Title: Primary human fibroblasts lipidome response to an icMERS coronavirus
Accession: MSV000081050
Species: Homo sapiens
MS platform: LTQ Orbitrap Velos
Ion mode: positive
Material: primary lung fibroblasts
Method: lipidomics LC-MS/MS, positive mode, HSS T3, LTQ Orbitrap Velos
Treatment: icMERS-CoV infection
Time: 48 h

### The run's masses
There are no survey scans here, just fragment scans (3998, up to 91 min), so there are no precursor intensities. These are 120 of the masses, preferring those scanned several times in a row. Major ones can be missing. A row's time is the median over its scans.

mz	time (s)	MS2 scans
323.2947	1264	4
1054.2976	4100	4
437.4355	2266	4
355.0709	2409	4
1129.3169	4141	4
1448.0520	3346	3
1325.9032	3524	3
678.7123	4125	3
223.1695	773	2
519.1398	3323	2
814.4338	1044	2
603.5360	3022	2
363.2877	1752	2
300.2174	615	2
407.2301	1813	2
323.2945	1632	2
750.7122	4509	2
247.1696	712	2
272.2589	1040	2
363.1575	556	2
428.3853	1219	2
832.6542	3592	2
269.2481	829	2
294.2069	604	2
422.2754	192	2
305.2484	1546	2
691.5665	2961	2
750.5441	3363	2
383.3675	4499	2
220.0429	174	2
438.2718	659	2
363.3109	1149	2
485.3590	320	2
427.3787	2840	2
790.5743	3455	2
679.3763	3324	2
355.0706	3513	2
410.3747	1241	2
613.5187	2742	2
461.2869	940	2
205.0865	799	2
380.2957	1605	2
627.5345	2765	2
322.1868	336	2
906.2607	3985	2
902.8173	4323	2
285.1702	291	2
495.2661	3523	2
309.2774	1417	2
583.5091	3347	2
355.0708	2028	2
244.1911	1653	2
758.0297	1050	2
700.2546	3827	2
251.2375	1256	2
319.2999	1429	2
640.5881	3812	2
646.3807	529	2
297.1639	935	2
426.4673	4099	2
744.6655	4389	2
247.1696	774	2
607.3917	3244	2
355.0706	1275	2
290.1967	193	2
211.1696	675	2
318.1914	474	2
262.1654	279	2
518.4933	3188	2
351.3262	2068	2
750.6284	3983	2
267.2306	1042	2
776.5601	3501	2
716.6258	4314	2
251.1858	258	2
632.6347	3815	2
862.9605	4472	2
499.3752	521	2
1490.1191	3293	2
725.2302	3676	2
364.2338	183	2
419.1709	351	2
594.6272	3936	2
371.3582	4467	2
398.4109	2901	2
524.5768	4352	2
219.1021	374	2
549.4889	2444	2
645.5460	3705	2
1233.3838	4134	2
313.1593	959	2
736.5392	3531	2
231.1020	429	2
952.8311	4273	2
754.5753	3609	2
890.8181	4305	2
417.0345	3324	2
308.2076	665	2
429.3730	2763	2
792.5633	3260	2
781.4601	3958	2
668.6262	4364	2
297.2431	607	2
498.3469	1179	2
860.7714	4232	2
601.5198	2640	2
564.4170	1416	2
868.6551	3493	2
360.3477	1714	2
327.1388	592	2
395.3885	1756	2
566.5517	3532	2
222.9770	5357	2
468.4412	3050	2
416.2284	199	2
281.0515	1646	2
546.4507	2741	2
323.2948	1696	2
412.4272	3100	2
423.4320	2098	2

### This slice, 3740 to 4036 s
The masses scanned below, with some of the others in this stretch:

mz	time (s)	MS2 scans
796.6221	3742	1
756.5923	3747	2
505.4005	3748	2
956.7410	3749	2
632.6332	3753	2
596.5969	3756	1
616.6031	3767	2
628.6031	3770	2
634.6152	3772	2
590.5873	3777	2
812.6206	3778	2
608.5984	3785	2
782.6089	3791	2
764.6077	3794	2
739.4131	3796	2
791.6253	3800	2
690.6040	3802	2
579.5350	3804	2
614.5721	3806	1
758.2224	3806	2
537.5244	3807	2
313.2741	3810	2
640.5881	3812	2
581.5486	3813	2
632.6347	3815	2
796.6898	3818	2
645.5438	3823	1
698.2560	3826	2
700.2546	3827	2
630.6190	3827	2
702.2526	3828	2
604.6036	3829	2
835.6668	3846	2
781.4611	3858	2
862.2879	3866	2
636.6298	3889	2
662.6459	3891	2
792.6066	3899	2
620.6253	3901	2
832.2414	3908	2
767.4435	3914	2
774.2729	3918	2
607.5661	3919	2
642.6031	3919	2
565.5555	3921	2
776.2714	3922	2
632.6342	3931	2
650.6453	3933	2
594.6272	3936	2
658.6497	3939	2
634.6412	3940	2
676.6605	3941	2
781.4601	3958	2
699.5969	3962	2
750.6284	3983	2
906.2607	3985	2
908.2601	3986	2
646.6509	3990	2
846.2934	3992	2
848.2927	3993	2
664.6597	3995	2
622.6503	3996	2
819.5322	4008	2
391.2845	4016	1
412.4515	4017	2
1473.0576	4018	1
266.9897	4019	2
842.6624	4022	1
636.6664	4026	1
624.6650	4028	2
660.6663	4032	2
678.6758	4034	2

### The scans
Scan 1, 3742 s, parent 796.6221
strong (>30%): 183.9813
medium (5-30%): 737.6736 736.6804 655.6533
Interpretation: Ion formula probably C46H87NO7P+. Some main peaks are unassigned, so the spectrum may be mixed.

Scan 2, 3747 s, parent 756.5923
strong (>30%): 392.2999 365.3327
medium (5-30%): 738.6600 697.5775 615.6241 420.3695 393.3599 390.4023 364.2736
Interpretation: The ion is C43H83NO7P+. This scan alone may not settle the call.

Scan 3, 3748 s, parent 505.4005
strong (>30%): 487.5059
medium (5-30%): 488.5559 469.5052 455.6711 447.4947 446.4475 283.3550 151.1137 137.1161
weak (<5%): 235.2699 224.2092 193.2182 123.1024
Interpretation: Ion formula probably C30H53N2O4+. This scan alone may not settle the call. Some main peaks are unassigned, so the spectrum may be mixed.

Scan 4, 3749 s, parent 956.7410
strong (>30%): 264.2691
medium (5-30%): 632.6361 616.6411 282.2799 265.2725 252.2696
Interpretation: A weak lead: Hex2Cer 42:1;O2, C54H103NO13, [M+H-H2O]+.
Assigned peaks:
  m/z 632.6361 C42H82NO2+
  m/z 616.6411 C42H82NO+
  m/z 282.2799 C18H36NO+
  m/z 264.2691 C18H34N+
  m/z 252.2696 C17H34N+

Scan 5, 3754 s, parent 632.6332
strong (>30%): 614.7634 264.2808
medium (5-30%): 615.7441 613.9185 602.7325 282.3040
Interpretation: The ion is C42H82NO2+. This scan alone may not settle the call.

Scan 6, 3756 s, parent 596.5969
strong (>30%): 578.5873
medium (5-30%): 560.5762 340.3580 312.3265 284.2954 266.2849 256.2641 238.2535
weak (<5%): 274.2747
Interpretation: Likely the lipid Cer 38:0;O2 (C38H77NO3, [M+H]+).
Assigned peaks:
  m/z 578.5873 C38H76NO2+ loss of H2O
  m/z 560.5762 C38H74NO+ loss of 2 H2O
  m/z 340.3580 C22H46NO+
  m/z 312.3265 C20H42NO+
  m/z 284.2954 C18H38NO+
  m/z 274.2747 C16H36NO2+
  m/z 266.2849 C18H36N+
  m/z 256.2641 C16H34NO+
  m/z 238.2535 C16H32N+

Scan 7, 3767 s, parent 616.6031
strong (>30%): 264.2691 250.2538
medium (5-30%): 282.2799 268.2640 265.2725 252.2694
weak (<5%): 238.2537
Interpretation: Level 3: Cer 41:2;O2 | C41H79NO3 | [M+H-H2O]+.
Assigned peaks:
  m/z 282.2799 C18H36NO+
  m/z 268.2640 C17H34NO+
  m/z 264.2691 C18H34N+
  m/z 252.2694 C17H34N+
  m/z 250.2538 C17H32N+
  m/z 238.2537 C16H32N+

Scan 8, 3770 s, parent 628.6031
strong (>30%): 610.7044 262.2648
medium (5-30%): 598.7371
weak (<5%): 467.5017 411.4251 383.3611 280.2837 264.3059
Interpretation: Likely inorganic or metal-containing ion.

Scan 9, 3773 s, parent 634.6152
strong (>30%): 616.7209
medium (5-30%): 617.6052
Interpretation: Elutes with scan 7, and the two masses fit one molecule, C41H79NO3, as [M+H-H2O]+ there and [M+H]+ here. The ion is then C41H80NO3+.

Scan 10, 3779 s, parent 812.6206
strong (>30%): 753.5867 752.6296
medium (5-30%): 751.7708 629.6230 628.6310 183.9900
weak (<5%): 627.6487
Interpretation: C46H87NO8P+; most likely C46H86NO8P as [M+H]+. No structure assigned. Class: Glycerophospholipids. This scan alone may not settle the call.
Assigned peaks:
  m/z 629.6230 C43H81O2+

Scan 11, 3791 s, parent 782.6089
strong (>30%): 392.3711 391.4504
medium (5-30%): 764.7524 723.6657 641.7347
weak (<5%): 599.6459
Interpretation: The ion is C45H85NO7P+. This scan alone may not settle the call. Some main peaks are unassigned, so the spectrum may be mixed.

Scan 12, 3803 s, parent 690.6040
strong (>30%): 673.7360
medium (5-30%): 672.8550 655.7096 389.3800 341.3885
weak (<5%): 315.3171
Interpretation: The ion is C43H80NO5+. This scan alone may not settle the call. Some main peaks are unassigned, so the spectrum may be mixed.

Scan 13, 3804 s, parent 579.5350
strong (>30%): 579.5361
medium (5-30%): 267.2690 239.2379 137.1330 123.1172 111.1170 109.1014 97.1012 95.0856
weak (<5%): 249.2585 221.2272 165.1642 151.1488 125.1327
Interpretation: The ion is C37H71O4+. Class: Glycerolipids.
Assigned peaks:
  m/z 579.5361 C37H71O4+ (precursor)
  m/z 267.2690 C18H35O+
  m/z 249.2585 C18H33+
  m/z 239.2379 C16H31O+
  m/z 221.2272 C16H29+
  m/z 165.1642 C12H21+
  m/z 151.1488 C11H19+
  m/z 137.1330 C10H17+
  m/z 125.1327 C9H17+
  m/z 123.1172 C9H15+
  m/z 111.1170 C8H15+
  m/z 109.1014 C8H13+
  m/z 97.1012 C7H13+
  m/z 95.0856 C7H11+

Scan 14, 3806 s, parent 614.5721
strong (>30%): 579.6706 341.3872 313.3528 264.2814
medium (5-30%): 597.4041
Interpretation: The ion is C37H76NO5+. This scan alone may not settle the call. Some main peaks are unassigned, so the spectrum may be mixed.

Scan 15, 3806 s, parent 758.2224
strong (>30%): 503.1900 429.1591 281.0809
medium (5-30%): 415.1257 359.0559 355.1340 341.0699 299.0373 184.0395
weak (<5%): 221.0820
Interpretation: Likely siloxane background ion. This scan alone may not settle the call.

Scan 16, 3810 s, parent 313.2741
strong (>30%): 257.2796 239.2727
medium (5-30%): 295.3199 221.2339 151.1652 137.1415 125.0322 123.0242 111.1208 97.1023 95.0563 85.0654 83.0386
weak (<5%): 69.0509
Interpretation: Ion formula probably C19H37O3+. Some main peaks are unassigned, so the spectrum may be mixed.

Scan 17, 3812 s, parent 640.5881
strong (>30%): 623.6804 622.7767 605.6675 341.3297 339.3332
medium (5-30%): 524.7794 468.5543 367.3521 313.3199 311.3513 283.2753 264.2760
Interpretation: Ion formula probably C39H78NO5+. Some main peaks are unassigned, so the spectrum may be mixed.

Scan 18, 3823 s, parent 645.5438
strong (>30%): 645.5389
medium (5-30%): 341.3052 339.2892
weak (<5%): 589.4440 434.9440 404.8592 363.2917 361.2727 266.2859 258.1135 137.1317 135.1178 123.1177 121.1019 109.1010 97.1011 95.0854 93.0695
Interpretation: Fragments with one fitting formula: 123.1177 C9H15+, 121.1019 C9H13+, 109.1010 C8H13+, 97.1011 C7H13+, 95.0854 C7H11+, 93.0695 C7H9+.

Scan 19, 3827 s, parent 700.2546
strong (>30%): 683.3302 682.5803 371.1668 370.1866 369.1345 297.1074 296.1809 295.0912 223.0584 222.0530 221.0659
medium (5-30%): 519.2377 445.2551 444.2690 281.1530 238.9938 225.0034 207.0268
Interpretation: Likely siloxane background ion. This scan alone may not settle the call.

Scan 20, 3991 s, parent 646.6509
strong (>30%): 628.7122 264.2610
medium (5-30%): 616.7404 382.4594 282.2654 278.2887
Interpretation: The ion is C43H84NO2+. This scan alone may not settle the call. Some main peaks are unassigned, so the spectrum may be mixed.

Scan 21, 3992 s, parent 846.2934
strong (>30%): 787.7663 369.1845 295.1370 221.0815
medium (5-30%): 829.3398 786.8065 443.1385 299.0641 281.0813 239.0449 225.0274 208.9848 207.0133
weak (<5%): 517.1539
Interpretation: Likely siloxane background ion. This scan alone may not settle the call.

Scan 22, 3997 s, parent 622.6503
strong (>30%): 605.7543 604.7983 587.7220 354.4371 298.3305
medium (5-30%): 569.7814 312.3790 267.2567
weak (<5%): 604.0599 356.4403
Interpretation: Ion formula probably C41H84NO2+. Some main peaks are unassigned, so the spectrum may be mixed.

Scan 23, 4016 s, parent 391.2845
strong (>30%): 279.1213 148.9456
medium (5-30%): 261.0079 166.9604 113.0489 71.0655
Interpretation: Ion formula probably C24H39O4+. This scan alone may not settle the call. Some main peaks are unassigned, so the spectrum may be mixed.

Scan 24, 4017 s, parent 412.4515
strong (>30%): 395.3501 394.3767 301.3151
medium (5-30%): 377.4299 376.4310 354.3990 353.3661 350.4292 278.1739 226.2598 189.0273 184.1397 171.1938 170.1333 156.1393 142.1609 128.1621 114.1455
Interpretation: The ion is C27H58NO+. This scan alone may not settle the call. Some main peaks are unassigned, so the spectrum may be mixed.

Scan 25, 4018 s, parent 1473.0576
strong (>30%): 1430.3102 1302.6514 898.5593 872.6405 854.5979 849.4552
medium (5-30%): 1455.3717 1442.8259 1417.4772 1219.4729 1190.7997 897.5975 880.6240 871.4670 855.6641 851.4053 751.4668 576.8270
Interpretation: Ion formula probably C81H152NO17P2+. This scan alone may not settle the call. Some main peaks are unassigned, so the spectrum may be mixed.

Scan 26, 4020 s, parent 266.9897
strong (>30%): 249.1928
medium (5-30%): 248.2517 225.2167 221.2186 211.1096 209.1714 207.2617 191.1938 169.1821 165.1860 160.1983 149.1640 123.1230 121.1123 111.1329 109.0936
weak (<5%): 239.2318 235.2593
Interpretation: Likely inorganic or metal-containing ion. This scan alone may not settle the call.

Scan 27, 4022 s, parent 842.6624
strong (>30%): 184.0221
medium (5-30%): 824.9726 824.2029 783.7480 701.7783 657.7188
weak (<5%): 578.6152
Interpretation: Ion formula probably C48H93NO8P+. This scan alone may not settle the call.

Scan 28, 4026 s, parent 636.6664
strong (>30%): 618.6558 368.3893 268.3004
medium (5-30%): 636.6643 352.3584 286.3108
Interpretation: [M+H]+ of C42H85NO2; a weak lead is N-[(2S,3R)-3-hydroxyoctadecan-2-yl]tetracosanamide, CCCCCCCCCCCCCCCCCCCCCCCC(=O)NC(C)C(O)CCCCCCCCCCCCCCC or something close to it.
Assigned peaks:
  m/z 636.6643 C42H86NO2+ (precursor)
  m/z 618.6558 C42H84NO+ loss of H2O
  m/z 368.3893 C24H50NO+
  m/z 352.3584 C23H46NO+
  m/z 286.3108 C18H40NO+
  m/z 268.3004 C18H38N+

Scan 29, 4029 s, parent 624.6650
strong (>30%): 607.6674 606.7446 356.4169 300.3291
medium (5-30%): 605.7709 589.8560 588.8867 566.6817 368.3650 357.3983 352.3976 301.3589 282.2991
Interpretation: Likely inorganic or metal-containing ion. This scan alone may not settle the call.

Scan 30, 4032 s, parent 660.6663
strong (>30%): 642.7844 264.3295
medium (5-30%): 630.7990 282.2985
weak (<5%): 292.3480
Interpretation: The ion is C44H86NO2+. This scan alone may not settle the call. Some main peaks are unassigned, so the spectrum may be mixed.

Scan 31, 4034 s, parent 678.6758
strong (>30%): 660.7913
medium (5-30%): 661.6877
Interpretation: Ion formula probably C44H88NO3+. This scan alone may not settle the call. Some main peaks are unassigned, so the spectrum may be mixed.

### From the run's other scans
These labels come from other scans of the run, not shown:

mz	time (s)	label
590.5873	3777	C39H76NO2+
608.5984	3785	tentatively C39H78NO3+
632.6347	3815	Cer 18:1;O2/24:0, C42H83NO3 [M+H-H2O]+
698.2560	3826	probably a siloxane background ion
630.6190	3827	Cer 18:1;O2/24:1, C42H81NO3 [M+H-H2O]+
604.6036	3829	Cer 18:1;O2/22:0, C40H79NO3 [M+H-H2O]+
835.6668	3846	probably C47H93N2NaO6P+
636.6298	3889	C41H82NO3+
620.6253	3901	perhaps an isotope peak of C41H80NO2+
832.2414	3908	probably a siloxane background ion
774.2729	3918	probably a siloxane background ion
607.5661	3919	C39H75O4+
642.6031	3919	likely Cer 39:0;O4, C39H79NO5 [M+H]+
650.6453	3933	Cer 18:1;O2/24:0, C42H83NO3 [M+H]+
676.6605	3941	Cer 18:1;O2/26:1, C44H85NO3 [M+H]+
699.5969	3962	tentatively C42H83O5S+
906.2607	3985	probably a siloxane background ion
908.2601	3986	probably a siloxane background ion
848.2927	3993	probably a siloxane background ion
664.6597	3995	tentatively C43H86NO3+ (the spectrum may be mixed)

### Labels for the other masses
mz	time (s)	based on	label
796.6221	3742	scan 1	tentatively C46H87NO7P+ (the spectrum may be mixed)
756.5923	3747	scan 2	probably C43H83NO7P+
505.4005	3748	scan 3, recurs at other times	tentatively C30H53N2O4+ (the spectrum may be mixed) (perhaps background, or a peak's tail)
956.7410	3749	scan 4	tentatively Hex2Cer 42:1;O2, C54H103NO13 [M+H-H2O]+
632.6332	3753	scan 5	probably C42H82NO2+
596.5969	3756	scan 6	likely Cer 38:0;O2, C38H77NO3 [M+H]+
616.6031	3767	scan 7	Cer 41:2;O2, C41H79NO3 [M+H-H2O]+
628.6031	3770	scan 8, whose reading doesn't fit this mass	unknown
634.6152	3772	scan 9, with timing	probably [M+H]+ of the molecule that gives 616.6031 (Cer 41:2;O2)
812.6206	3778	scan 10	probably C46H86NO8P [M+H]+
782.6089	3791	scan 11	probably C45H85NO7P+ (the spectrum may be mixed)
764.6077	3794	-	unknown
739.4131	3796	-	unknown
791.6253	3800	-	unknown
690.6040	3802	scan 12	probably C43H80NO5+ (the spectrum may be mixed)
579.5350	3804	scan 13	C37H71O4+
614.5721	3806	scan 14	probably C37H76NO5+ (the spectrum may be mixed)
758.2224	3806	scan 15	probably a siloxane background ion
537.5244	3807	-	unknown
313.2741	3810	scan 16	tentatively C19H37O3+ (the spectrum may be mixed)
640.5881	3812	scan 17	tentatively C39H78NO5+ (the spectrum may be mixed)
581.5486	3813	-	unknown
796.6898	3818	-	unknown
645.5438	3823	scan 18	unknown
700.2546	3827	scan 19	probably a siloxane background ion
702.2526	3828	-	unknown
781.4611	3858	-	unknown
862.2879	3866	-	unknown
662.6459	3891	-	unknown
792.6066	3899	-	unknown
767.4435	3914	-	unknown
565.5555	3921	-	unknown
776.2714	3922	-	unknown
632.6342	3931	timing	probably [M+H-H2O]+ of the molecule that gives 650.6453 (Cer 18:1;O2/24:0)
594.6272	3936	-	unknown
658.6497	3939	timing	probably [M+H-H2O]+ of the molecule that gives 676.6605 (Cer 18:1;O2/26:1)
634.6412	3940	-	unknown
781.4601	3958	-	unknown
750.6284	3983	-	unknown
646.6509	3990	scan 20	probably C43H84NO2+ (the spectrum may be mixed)
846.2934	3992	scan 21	probably a siloxane background ion
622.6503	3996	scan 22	tentatively C41H84NO2+ (the spectrum may be mixed)
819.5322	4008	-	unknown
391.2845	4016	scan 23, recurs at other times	tentatively C24H39O4+ (the spectrum may be mixed) (perhaps background, or a peak's tail)
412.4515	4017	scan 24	probably C27H58NO+ (the spectrum may be mixed)
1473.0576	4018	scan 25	tentatively C81H152NO17P2+ (the spectrum may be mixed)
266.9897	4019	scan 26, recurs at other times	probably an inorganic or metal-containing ion (perhaps background, or a peak's tail)
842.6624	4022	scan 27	tentatively C48H93NO8P+
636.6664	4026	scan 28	tentatively N-[(2S,3R)-3-hydroxyoctadecan-2-yl]tetracosanamide or an isomer, C42H85NO2 [M+H]+
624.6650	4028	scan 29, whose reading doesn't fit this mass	unknown
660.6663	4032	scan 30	probably C44H86NO2+ (the spectrum may be mixed)
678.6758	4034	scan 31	tentatively C44H88NO3+ (the spectrum may be mixed)

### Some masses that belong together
- At 3767 s, 2 masses probably come from one molecule, Cer 41:2;O2 (C41H79NO3): 616.6031 [M+H-H2O]+ and 634.6152 [M+H]+.
- At 3933 s, 2 masses probably come from one molecule, Cer 18:1;O2/24:0 (C42H83NO3): 650.6453 [M+H]+ and 632.6342 [M+H-H2O]+.
- At 3941 s, 2 masses probably come from one molecule, Cer 18:1;O2/26:1 (C44H85NO3): 676.6605 [M+H]+ and 658.6497 [M+H-H2O]+.